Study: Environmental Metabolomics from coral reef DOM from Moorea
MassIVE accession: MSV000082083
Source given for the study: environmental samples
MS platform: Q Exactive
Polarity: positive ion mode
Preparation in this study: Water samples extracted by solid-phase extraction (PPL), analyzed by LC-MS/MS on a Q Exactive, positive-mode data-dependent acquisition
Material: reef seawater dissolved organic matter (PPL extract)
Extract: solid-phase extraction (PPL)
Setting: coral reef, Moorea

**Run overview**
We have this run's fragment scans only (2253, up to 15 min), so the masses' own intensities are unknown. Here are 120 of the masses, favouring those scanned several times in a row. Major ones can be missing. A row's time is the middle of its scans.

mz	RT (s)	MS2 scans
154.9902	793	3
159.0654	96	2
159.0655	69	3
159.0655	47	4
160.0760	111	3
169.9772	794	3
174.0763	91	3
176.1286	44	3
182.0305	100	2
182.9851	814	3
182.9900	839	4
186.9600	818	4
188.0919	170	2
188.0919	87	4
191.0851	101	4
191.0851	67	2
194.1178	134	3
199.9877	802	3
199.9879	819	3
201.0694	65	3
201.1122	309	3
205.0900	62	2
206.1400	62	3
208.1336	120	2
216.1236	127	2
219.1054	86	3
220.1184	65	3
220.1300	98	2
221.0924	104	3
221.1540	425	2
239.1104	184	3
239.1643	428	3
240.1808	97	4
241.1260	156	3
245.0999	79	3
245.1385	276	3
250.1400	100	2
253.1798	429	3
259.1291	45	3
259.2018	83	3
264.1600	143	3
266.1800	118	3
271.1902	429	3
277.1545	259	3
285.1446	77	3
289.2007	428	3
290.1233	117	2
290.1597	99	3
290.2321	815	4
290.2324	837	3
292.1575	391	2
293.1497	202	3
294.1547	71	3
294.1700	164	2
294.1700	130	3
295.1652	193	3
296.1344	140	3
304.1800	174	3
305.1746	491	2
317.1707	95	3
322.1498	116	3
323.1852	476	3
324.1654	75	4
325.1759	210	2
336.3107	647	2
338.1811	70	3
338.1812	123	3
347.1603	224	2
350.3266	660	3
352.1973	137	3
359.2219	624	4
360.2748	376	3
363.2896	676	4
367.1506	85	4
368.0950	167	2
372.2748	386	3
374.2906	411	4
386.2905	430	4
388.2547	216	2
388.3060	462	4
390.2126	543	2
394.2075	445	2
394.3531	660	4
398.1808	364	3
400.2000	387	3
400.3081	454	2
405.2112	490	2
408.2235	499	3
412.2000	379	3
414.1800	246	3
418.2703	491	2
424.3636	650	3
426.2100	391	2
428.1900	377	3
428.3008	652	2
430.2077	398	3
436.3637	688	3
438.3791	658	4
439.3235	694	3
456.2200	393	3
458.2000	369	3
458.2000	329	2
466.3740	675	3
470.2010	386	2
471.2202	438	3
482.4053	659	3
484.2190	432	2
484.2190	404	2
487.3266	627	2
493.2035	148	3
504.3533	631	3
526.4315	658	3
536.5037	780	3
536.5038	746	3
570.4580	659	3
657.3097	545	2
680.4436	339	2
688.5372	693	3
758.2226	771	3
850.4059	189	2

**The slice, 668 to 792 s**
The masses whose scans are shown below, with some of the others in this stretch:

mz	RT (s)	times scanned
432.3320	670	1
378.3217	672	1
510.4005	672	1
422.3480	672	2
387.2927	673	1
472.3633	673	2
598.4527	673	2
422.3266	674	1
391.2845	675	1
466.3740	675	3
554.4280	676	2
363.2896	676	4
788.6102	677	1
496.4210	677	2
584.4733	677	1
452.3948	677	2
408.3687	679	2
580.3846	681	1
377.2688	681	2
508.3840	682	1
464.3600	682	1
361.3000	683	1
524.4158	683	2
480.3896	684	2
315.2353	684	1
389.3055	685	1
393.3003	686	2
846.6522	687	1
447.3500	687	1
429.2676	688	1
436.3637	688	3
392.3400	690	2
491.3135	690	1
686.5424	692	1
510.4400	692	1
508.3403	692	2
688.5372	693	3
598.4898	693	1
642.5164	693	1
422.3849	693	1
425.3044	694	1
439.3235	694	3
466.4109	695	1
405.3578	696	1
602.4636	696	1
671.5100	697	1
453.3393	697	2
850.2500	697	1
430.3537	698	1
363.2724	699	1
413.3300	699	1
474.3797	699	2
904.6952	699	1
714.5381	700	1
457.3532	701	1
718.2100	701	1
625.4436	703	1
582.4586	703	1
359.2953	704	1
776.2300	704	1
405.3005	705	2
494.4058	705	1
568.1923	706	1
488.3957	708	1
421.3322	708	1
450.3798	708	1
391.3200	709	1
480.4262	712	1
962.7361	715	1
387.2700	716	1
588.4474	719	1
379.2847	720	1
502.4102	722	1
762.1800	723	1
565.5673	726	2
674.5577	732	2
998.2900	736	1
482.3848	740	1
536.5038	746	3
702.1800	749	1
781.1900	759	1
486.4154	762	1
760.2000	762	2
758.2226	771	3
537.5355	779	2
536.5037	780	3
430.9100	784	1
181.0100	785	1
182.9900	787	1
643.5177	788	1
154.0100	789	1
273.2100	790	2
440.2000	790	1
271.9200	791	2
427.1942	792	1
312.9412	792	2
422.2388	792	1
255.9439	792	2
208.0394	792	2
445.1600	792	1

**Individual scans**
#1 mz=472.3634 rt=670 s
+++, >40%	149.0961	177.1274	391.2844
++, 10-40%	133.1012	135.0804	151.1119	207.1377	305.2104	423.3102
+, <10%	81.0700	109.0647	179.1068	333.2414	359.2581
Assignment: Best ion formula, uncertain: C26H50NO6+.
Peak assignments: 423.3102 C25H43O5+ | 391.2844 C24H39O4+ | 359.2581 C23H35O3+ | 207.1377 C13H19O2+ | 179.1068 C11H15O2+ | 177.1274 C12H17O+ | 151.1119 C10H15O+ | 149.0961 C10H13O+ | 135.0804 C9H11O+ | 133.1012 C10H13+ | 109.0647 C7H9O+ | 81.0700 C6H9+

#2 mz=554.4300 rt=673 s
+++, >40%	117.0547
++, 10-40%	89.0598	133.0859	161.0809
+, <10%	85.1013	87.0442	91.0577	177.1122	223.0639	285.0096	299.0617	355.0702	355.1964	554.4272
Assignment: By mass alone: 161.0809 C7H13O4+, 133.0859 C6H13O3+, 117.0547 C5H9O3+, 89.0598 C4H9O2+, 85.1013 C6H13+.

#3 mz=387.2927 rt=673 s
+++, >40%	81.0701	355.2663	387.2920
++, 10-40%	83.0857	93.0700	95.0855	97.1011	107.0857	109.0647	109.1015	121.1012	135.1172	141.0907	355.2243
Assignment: Formula candidates: C22H43O3S+ 0.66. If C22H43O3S+: fragments: 355.2663 C21H39O2S+, 141.0907 C8H13O2+, 135.1172 C10H15+, 121.1012 C9H13+, 109.1015 C8H13+, 109.0647 C7H9O+, 107.0857 C8H11+, 97.1011 C7H13+, 95.0855 C7H11+, 93.0700 C7H9+, 83.0857 C6H11+, 81.0701 C6H9+. Neutral losses: CH4O to 355.2663.

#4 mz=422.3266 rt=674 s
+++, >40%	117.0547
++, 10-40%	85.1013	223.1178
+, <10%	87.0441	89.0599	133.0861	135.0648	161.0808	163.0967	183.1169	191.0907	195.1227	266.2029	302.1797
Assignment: Best ion formula, uncertain: C25H44NO4+. This scan alone may not settle the call.
Peak assignments: 163.0967 C7H15O4+ | 117.0547 C5H9O3+ | 87.0441 C4H7O2+ | 85.1013 C6H13+

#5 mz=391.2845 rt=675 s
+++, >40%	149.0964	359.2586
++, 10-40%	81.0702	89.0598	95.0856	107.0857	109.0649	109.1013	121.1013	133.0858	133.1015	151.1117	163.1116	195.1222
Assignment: Ion formula C24H39O4+; adduct and structure open.
Peak assignments: 359.2586 C23H35O3+ | 163.1116 C11H15O+ | 151.1117 C10H15O+ | 149.0964 C10H13O+ | 133.1015 C10H13+ | 121.1013 C9H13+ | 109.1013 C8H13+ | 109.0649 C7H9O+ | 107.0857 C8H11+ | 95.0856 C7H11+ | 81.0702 C6H9+

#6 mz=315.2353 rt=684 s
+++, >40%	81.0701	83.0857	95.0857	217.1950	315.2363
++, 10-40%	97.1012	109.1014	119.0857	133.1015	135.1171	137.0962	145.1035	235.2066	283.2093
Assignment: Formula candidates: C18H35O2S+ 0.84. If C18H35O2S+: assigned ions: 283.2093 C17H31OS+, 235.2066 C16H27O+, 217.1950 C16H25+, 137.0962 C9H13O+, 135.1171 C10H15+, 133.1015 C10H13+, 119.0857 C9H11+, 109.1014 C8H13+, 97.1012 C7H13+, 95.0857 C7H11+, 83.0857 C6H11+, 81.0701 C6H9+. Neutral losses: CH4O to 283.2093.

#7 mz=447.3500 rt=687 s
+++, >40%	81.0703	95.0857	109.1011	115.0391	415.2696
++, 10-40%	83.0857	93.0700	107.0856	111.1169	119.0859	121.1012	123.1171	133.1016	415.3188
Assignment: By mass alone: 133.1016 C10H13+, 123.1171 C9H15+, 121.1012 C9H13+, 119.0859 C9H11+, 115.0391 C5H7O3+, 111.1169 C8H15+, 109.1011 C8H13+, 107.0856 C8H11+, 95.0857 C7H11+, 93.0700 C7H9+, 83.0857 C6H11+, 81.0703 C6H9+.

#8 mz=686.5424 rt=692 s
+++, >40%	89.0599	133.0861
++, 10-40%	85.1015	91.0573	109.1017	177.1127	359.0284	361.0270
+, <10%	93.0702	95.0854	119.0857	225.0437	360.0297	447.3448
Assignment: Likely formula C35H72O11 ([M+NH4]+, ion C35H76NO11+).
Chance of each structure for C35H72O11 [M+NH4]+: 22% CCCCCCCCCCCCCCCOCCOCCOCCOCCOCCOCCOCCOCCOCCOCCO | 78% other
Peak assignments: 177.1127 C8H17O4+ | 133.0861 C6H13O3+ | 119.0857 C9H11+ | 109.1017 C8H13+ | 95.0854 C7H11+ | 93.0702 C7H9+ | 89.0599 C4H9O2+ | 85.1015 C6H13+

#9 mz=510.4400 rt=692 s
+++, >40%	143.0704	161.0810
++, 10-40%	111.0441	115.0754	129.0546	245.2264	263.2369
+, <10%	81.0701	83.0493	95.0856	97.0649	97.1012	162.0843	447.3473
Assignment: By mass alone: 161.0810 C7H13O4+, 143.0704 C7H11O3+, 129.0546 C6H9O3+, 115.0754 C6H11O2+, 111.0441 C6H7O2+, 97.0649 C6H9O+, 83.0493 C5H7O+.

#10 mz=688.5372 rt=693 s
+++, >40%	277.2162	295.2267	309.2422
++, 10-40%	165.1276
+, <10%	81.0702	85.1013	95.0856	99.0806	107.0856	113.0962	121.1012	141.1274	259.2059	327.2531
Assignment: Formula candidates: C38H74NO9+ 0.76. If right, neutral C38H73NO9, [M+H]+. If C38H74NO9+: assigned ions: 327.2531 C19H35O4+, 309.2422 C19H33O3+, 295.2267 C18H31O3+, 277.2162 C18H29O2+, 259.2059 C18H27O+, 165.1276 C11H17O+, 141.1274 C9H17O+, 121.1012 C9H13+, 113.0962 C7H13O+, 107.0856 C8H11+, 99.0806 C6H11O+, 95.0856 C7H11+, 85.1013 C6H13+, 81.0702 C6H9+.

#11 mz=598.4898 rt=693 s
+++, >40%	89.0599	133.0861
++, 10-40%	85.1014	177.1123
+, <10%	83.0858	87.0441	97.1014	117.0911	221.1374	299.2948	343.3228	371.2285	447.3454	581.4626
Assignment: Tentatively CCCCCCCCCCCCCCCOCCOCCOCCOCCOCCOCCOCCOCCO or a related isomer (C31H64O9, [M+NH4]+).
Peak assignments: 581.4626 C31H65O9+ | 371.2285 C16H35O9+ | 299.2948 C19H39O2+ | 117.0911 C6H13O2+ | 97.1014 C7H13+ | 87.0441 C4H7O2+ | 85.1014 C6H13+ | 83.0858 C6H11+

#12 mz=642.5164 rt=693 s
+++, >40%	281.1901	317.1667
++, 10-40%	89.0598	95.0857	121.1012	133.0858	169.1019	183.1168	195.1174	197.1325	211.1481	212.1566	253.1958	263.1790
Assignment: Likely formula C33H68O10 ([M+NH4]+, ion C33H72NO10+). Class: Organooxygen compounds. This scan alone may not settle the call.
Chance of each structure for C33H68O10 [M+NH4]+: 46% CCCCCCCCCCCCCCCOCCOCCOCCOCCOCCOCCOCCOCCOCCO | 54% other
Peak assignments: 281.1901 C20H25O+ | 263.1790 C20H23+ | 253.1958 C19H25+ | 212.1566 C16H20+• | 211.1481 C16H19+ | 197.1325 C15H17+ | 195.1174 C15H15+ | 183.1168 C14H15+ | 169.1019 C13H13+ | 133.0858 C6H13O3+ | 121.1012 C9H13+ | 95.0857 C7H11+ | 89.0598 C4H9O2+

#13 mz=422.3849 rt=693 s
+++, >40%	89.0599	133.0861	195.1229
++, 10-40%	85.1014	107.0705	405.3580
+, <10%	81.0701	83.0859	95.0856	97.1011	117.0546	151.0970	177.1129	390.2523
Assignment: Neutral losses: NH3 to 405.3580. By mass alone: 133.0861 C6H13O3+, 107.0705 C4H11O3+, 89.0599 C4H9O2+, 85.1014 C6H13+.

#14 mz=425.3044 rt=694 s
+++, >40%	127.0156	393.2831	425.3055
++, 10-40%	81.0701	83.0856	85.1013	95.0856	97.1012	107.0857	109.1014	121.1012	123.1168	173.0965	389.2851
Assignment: Best ion formula, uncertain: C28H41O3+. The call may need more than this one scan.

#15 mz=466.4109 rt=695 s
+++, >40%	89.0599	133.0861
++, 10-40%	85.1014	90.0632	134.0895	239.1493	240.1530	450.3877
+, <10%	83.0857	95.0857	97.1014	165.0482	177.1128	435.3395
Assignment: Tentatively CCCCCCCCCCCCCCCOCCOCCOCCOCCOCCO or a related isomer (C25H52O6, [M+NH4]+). Class: Organooxygen compounds.
Peak assignments: 239.1493 C10H23O6+ | 97.1014 C7H13+ | 95.0857 C7H11+ | 85.1014 C6H13+ | 83.0857 C6H11+

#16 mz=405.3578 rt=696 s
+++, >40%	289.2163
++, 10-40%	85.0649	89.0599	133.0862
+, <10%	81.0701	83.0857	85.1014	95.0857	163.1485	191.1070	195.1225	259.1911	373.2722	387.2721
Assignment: Likely formula C23H48O5 ([M+H]+, ion C23H49O5+). Some main peaks are unassigned, so the spectrum may be mixed.

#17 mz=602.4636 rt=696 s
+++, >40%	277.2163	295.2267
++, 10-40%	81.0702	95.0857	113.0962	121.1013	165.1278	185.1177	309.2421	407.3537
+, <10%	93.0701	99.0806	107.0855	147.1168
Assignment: Best ion formula, uncertain: C33H64NO8+.
Peak assignments: 407.3537 C26H47O3+ | 309.2421 C19H33O3+ | 295.2267 C18H31O3+ | 277.2163 C18H29O2+ | 185.1177 C10H17O3+ | 165.1278 C11H17O+ | 147.1168 C11H15+ | 121.1013 C9H13+ | 113.0962 C7H13O+ | 107.0855 C8H11+ | 99.0806 C6H11O+ | 95.0857 C7H11+ | 93.0701 C7H9+ | 81.0702 C6H9+

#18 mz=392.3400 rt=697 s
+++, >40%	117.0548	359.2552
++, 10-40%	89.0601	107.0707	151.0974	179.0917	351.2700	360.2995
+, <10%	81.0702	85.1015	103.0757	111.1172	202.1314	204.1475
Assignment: By mass alone: 117.0548 C5H9O3+, 111.1172 C8H15+, 107.0707 C4H11O3+, 103.0757 C5H11O2+, 89.0601 C4H9O2+, 85.1015 C6H13+, 81.0702 C6H9+.

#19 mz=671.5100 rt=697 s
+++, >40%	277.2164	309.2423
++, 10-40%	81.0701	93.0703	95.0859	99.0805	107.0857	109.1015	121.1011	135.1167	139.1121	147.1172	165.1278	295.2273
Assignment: Formula candidates: C38H71O9+ 0.84. If right, neutral C38H70O9, [M+H]+. If C38H71O9+: assigned ions: 309.2423 C19H33O3+, 295.2273 C18H31O3+, 277.2164 C18H29O2+, 165.1278 C11H17O+, 147.1172 C11H15+, 139.1121 C9H15O+, 135.1167 C10H15+, 121.1011 C9H13+, 109.1015 C8H13+, 107.0857 C8H11+, 99.0805 C6H11O+, 95.0859 C7H11+, 93.0703 C7H9+, 81.0701 C6H9+.

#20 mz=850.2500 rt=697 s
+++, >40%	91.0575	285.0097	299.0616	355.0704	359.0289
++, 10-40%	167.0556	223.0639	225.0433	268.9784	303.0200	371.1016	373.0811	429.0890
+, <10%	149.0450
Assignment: Reads as siloxane background ion.

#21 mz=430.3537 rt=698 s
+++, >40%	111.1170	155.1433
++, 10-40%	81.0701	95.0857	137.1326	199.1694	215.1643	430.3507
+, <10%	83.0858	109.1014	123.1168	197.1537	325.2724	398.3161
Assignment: Best ion formula, uncertain: C24H48NO5+.
Peak assignments: 430.3507 C24H48NO5+ (precursor) | 215.1643 C12H23O3+ | 199.1694 C12H23O2+ | 197.1537 C12H21O2+ | 155.1433 C10H19O+ | 137.1326 C10H17+ | 111.1170 C8H15+ | 95.0857 C7H11+ | 83.0858 C6H11+ | 81.0701 C6H9+

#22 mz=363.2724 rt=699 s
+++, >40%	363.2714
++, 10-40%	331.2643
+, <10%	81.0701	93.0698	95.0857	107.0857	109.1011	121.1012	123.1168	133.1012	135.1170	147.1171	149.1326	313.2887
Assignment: By mass alone: 149.1326 C11H17+, 147.1171 C11H15+, 135.1170 C10H15+, 133.1012 C10H13+, 123.1168 C9H15+, 121.1012 C9H13+, 109.1011 C8H13+, 107.0857 C8H11+, 95.0857 C7H11+, 93.0698 C7H9+, 81.0701 C6H9+.

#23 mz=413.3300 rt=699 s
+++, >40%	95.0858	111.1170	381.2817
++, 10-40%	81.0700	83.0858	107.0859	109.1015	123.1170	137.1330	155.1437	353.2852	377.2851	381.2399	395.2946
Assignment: By mass alone: 155.1437 C10H19O+, 137.1330 C10H17+, 123.1170 C9H15+, 111.1170 C8H15+, 109.1015 C8H13+, 107.0859 C8H11+, 95.0858 C7H11+, 83.0858 C6H11+, 81.0700 C6H9+.

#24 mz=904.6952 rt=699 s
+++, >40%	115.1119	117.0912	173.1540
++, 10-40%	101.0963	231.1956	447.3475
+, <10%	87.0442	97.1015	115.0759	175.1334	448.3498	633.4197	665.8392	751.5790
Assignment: Best ion formula, uncertain: C46H98NO15+.
Chance of each structure for C46H94O15 [M+NH4]+: 43% CCCCOCC(C)OCC(C)OCC(C)OCC(C)OCC(C)OCC(C)OCC(C)OCC(C)OCC(C)OCC(C)OCC(C)OCC(C)OCC(C)OCC(C)O | 9% CCCCOC(C)COC(C)COC(C)COC(C)COC(C)COC(C)COC(C)COC(C)COC(C)COC(C)COC(C)COC(C)COC(C)COC(C)CO | 48% other
Peak assignments: 447.3475 C28H47O4+ | 231.1956 C13H27O3+ | 175.1334 C9H19O3+ | 173.1540 C10H21O2+ | 117.0912 C6H13O2+ | 115.1119 C7H15O+ | 101.0963 C6H13O+

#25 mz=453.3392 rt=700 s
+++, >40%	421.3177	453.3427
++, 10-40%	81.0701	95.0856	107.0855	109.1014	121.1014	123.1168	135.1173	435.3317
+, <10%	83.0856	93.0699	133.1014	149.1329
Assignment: By mass alone: 149.1329 C11H17+, 135.1173 C10H15+, 133.1014 C10H13+, 123.1168 C9H15+, 121.1014 C9H13+, 109.1014 C8H13+, 107.0855 C8H11+, 95.0856 C7H11+, 93.0699 C7H9+, 83.0856 C6H11+, 81.0701 C6H9+.

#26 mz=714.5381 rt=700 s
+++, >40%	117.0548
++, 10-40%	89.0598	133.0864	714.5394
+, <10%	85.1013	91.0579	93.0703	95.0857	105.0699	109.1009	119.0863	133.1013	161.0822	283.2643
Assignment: By mass alone: 161.0822 C8H9N4+, 133.1013 C10H13+, 133.0864 C6H13O3+, 119.0863 C9H11+, 117.0548 C5H9O3+, 109.1009 C8H13+, 105.0699 C8H9+, 95.0857 C7H11+, 93.0703 C7H9+, 89.0598 C4H9O2+, 85.1013 C6H13+.

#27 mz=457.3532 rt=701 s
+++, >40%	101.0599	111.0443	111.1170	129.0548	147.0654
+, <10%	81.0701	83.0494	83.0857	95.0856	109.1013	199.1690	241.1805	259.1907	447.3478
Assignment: Likely formula C26H48O6 ([M+H]+, ion C26H49O6+). Class: Fatty Acyls.
Peak assignments: 259.1907 C14H27O4+ | 199.1690 C12H23O2+ | 147.0654 C6H11O4+ | 129.0548 C6H9O3+ | 111.1170 C8H15+ | 111.0443 C6H7O2+ | 101.0599 C5H9O2+ | 83.0494 C5H7O+

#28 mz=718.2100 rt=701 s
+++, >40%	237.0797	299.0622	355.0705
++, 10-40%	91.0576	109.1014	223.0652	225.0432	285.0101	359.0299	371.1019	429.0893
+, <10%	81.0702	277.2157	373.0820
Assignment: Reads as siloxane background ion.

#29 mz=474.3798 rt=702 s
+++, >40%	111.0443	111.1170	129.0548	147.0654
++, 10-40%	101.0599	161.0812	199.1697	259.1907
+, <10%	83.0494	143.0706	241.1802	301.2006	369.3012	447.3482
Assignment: Comes out with scan 27, and the two masses fit one molecule, C26H48O6, as [M+H]+ there and [M+NH4]+ here. The ion is then C26H52NO6+.
Peak assignments: 369.3012 C22H41O4+ | 301.2006 C16H29O5+ | 259.1907 C14H27O4+ | 241.1802 C14H25O3+ | 199.1697 C12H23O2+ | 161.0812 C7H13O4+ | 147.0654 C6H11O4+ | 143.0706 C7H11O3+ | 129.0548 C6H9O3+ | 111.1170 C8H15+ | 111.0443 C6H7O2+ | 101.0599 C5H9O2+ | 83.0494 C5H7O+

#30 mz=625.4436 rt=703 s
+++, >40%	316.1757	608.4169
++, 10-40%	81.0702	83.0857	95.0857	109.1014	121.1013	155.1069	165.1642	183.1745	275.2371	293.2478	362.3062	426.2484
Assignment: Likely formula C34H57NO8 ([M+NH4]+, ion C34H61N2O8+).
Peak assignments: 608.4169 C34H58NO8+ | 426.2484 C22H36NO7+ | 362.3062 C23H40NO2+ | 316.1757 C15H26NO6+ | 293.2478 C19H33O2+ | 275.2371 C19H31O+ | 183.1745 C12H23O+ | 165.1642 C12H21+ | 155.1069 C9H15O2+ | 121.1013 C9H13+ | 109.1014 C8H13+ | 95.0857 C7H11+ | 83.0857 C6H11+ | 81.0702 C6H9+

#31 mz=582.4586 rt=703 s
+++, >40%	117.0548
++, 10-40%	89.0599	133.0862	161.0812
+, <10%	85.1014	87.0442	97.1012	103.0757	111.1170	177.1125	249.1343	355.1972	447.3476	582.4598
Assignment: [M+NH4]+ of C30H60O9; probably CCCCCCCCCCCCCCCOCCOCCOCCOCCOCCOCCOCC(=O)OC or a near isomer. Class: Carboxylic acids and derivatives.
Peak assignments: 582.4598 C30H64NO9+ (precursor) | 355.1972 C15H31O9+ | 161.0812 C7H13O4+ | 133.0862 C6H13O3+ | 117.0548 C5H9O3+ | 89.0599 C4H9O2+ | 85.1014 C6H13+

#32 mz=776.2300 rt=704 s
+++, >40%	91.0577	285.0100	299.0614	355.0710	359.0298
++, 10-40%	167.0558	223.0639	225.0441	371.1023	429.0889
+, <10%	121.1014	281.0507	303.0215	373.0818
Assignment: Reads as siloxane background ion.

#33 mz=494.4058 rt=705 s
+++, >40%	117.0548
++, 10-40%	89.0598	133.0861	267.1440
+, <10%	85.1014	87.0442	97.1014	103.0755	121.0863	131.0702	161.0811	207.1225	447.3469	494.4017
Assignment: Tentatively CCCCCCCCCCCCCCCOCCOCCOCCOCCOCC(=O)OC or a related isomer (C26H52O7, [M+NH4]+). Class: Carboxylic acids and derivatives.
Peak assignments: 494.4017 C26H56NO7+ (precursor) | 267.1440 C11H23O7+ | 161.0811 C7H13O4+ | 117.0548 C5H9O3+ | 103.0755 C5H11O2+ | 85.1014 C6H13+

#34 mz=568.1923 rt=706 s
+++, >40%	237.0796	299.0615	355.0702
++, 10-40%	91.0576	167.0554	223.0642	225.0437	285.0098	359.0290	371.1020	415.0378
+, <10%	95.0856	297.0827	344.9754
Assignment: Reads as siloxane background ion.

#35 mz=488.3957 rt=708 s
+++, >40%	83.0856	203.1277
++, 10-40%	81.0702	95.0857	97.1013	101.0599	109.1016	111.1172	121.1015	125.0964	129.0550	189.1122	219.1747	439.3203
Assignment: Likely formula C27H50O6 ([M+NH4]+, ion C27H54NO6+).
Peak assignments: 219.1747 C15H23O+ | 203.1277 C10H19O4+ | 189.1122 C9H17O4+ | 129.0550 C6H9O3+ | 125.0964 C8H13O+ | 121.1015 C9H13+ | 111.1172 C8H15+ | 109.1016 C8H13+ | 101.0599 C5H9O2+ | 97.1013 C7H13+ | 95.0857 C7H11+ | 83.0856 C6H11+ | 81.0702 C6H9+

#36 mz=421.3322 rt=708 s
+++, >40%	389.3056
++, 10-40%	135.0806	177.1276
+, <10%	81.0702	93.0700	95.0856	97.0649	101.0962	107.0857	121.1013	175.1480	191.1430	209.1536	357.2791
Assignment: Likely formula C26H44O4 ([M+H]+, ion C26H45O4+).
Peak assignments: 389.3056 C25H41O3+ | 357.2791 C24H37O2+ | 209.1536 C13H21O2+ | 191.1430 C13H19O+ | 177.1276 C12H17O+ | 175.1480 C13H19+ | 135.0806 C9H11O+ | 121.1013 C9H13+ | 107.0857 C8H11+ | 101.0962 C6H13O+ | 95.0856 C7H11+ | 93.0700 C7H9+ | 81.0702 C6H9+

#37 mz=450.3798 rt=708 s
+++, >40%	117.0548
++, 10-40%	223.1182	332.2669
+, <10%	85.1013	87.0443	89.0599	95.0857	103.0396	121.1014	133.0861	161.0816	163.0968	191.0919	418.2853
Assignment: [M+NH4]+ of C24H48O6; probably methyl 2-[2-[2-(2-pentadecoxyethoxy)ethoxy]ethoxy]acetate, CCCCCCCCCCCCCCCOCCOCCOCCOCC(=O)OC or a near isomer.
Peak assignments: 223.1182 C9H19O6+ | 163.0968 C7H15O4+ | 117.0548 C5H9O3+ | 87.0443 C4H7O2+ | 85.1013 C6H13+

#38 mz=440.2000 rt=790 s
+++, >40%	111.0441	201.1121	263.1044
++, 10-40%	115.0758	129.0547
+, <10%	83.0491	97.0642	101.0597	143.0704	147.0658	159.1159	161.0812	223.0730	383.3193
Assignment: By mass alone: 129.0547 C6H9O3+, 115.0758 C6H11O2+, 111.0441 C6H7O2+, 101.0597 C5H9O2+.

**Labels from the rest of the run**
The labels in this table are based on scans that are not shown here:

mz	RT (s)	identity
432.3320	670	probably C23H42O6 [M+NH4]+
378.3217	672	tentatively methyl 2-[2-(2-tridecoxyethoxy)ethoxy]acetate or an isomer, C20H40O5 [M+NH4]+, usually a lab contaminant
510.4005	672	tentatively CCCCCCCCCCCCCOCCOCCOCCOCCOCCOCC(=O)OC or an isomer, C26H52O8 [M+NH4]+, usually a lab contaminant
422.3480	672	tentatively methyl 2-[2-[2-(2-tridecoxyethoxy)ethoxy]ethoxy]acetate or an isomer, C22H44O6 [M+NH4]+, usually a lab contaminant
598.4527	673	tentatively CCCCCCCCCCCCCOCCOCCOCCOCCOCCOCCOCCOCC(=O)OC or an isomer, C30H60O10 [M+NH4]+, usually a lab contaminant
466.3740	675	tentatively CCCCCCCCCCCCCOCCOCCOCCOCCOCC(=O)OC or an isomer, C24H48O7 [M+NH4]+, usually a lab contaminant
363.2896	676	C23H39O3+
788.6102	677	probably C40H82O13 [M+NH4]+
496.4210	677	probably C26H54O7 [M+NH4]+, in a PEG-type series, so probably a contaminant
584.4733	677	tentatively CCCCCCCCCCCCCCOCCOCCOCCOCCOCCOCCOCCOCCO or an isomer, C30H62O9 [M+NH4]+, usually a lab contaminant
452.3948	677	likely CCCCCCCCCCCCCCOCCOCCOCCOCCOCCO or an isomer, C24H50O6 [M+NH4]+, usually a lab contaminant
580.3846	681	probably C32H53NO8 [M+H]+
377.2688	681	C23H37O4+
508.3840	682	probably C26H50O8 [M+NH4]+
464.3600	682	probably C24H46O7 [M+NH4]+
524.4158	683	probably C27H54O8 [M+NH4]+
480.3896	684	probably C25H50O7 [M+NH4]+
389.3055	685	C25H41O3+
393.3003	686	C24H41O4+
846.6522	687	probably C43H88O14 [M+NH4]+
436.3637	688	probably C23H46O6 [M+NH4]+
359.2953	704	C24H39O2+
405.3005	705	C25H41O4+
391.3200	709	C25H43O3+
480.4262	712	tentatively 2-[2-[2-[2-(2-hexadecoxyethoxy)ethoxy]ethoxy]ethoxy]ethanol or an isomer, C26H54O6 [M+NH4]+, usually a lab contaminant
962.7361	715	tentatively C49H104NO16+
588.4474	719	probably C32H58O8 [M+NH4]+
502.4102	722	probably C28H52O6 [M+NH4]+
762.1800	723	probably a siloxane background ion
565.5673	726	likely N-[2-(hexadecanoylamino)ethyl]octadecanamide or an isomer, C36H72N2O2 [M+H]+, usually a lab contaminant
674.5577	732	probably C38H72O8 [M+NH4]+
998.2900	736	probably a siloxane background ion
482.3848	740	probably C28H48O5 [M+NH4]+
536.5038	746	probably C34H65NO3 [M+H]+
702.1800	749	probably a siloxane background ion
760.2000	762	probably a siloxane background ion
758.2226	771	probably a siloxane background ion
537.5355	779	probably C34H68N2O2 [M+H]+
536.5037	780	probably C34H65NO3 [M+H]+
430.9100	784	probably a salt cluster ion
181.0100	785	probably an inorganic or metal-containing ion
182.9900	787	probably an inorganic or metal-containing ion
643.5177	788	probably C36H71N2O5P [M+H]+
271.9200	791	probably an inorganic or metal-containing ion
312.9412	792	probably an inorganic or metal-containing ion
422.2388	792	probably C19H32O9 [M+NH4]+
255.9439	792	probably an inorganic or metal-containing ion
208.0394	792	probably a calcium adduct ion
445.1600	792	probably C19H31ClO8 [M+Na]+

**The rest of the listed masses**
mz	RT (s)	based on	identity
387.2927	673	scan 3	no label
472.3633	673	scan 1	tentatively C26H50NO6+
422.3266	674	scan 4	tentatively C25H44NO4+
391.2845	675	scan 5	C24H39O4+
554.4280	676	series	probably an ethoxylated polymer, in a series 44.026 Da apart in neutral mass
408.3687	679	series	probably an ethoxylated polymer, in a series 44.026 Da apart in neutral mass
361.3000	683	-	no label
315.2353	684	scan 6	no label
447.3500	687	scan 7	no label
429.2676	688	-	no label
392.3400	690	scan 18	no label
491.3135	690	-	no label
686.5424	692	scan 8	probably C35H72O11 [M+NH4]+
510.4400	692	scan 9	no label
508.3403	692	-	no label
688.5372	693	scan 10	no label
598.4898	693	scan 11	tentatively CCCCCCCCCCCCCCCOCCOCCOCCOCCOCCOCCOCCOCCO or an isomer, C31H64O9 [M+NH4]+, usually a lab contaminant
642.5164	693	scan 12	probably C33H68O10 [M+NH4]+
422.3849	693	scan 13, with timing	probably [M+NH4]+ of the molecule that gives 405.3578 (C23H48O5)
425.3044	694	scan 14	tentatively C28H41O3+
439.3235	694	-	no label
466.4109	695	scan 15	tentatively CCCCCCCCCCCCCCCOCCOCCOCCOCCOCCO or an isomer, C25H52O6 [M+NH4]+, usually a lab contaminant
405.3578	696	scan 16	probably C23H48O5 [M+H]+ (the spectrum may be mixed)
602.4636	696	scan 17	tentatively C33H64NO8+
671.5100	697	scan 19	no label
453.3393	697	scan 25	no label
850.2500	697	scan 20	probably a siloxane background ion
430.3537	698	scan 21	tentatively C24H48NO5+
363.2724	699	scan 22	no label
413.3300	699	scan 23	no label
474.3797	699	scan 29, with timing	probably [M+NH4]+ of the molecule that gives 457.3532 (C26H48O6)
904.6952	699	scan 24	tentatively C46H98NO15+
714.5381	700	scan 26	no label
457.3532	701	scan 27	probably C26H48O6 [M+H]+
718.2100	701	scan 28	probably a siloxane background ion
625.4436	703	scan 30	probably C34H57NO8 [M+NH4]+
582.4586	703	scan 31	likely CCCCCCCCCCCCCCCOCCOCCOCCOCCOCCOCCOCC(=O)OC or an isomer, C30H60O9 [M+NH4]+, usually a lab contaminant
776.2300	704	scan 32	probably a siloxane background ion
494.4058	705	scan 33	tentatively CCCCCCCCCCCCCCCOCCOCCOCCOCCOCC(=O)OC or an isomer, C26H52O7 [M+NH4]+, usually a lab contaminant
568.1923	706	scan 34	probably a siloxane background ion
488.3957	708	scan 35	probably C27H50O6 [M+NH4]+
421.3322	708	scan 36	probably C26H44O4 [M+H]+
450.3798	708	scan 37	likely methyl 2-[2-[2-(2-pentadecoxyethoxy)ethoxy]ethoxy]acetate or an isomer, C24H48O6 [M+NH4]+, usually a lab contaminant
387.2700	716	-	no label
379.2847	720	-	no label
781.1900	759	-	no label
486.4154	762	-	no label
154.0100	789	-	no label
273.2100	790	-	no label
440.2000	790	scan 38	no label
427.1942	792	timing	probably [M+Na]+ of the molecule that gives 422.2388 (C19H32O9)

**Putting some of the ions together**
- At 696 s, 2 masses probably come from one molecule, C23H48O5: 405.3578 [M+H]+ and 422.3849 [M+NH4]+.
- At 701 s, 2 masses probably come from one molecule, C26H48O6: 457.3532 [M+H]+ and 474.3797 [M+NH4]+.
- At 792 s, 2 masses probably come from one molecule, C19H32O9: 422.2388 [M+NH4]+ and 427.1942 [M+Na]+.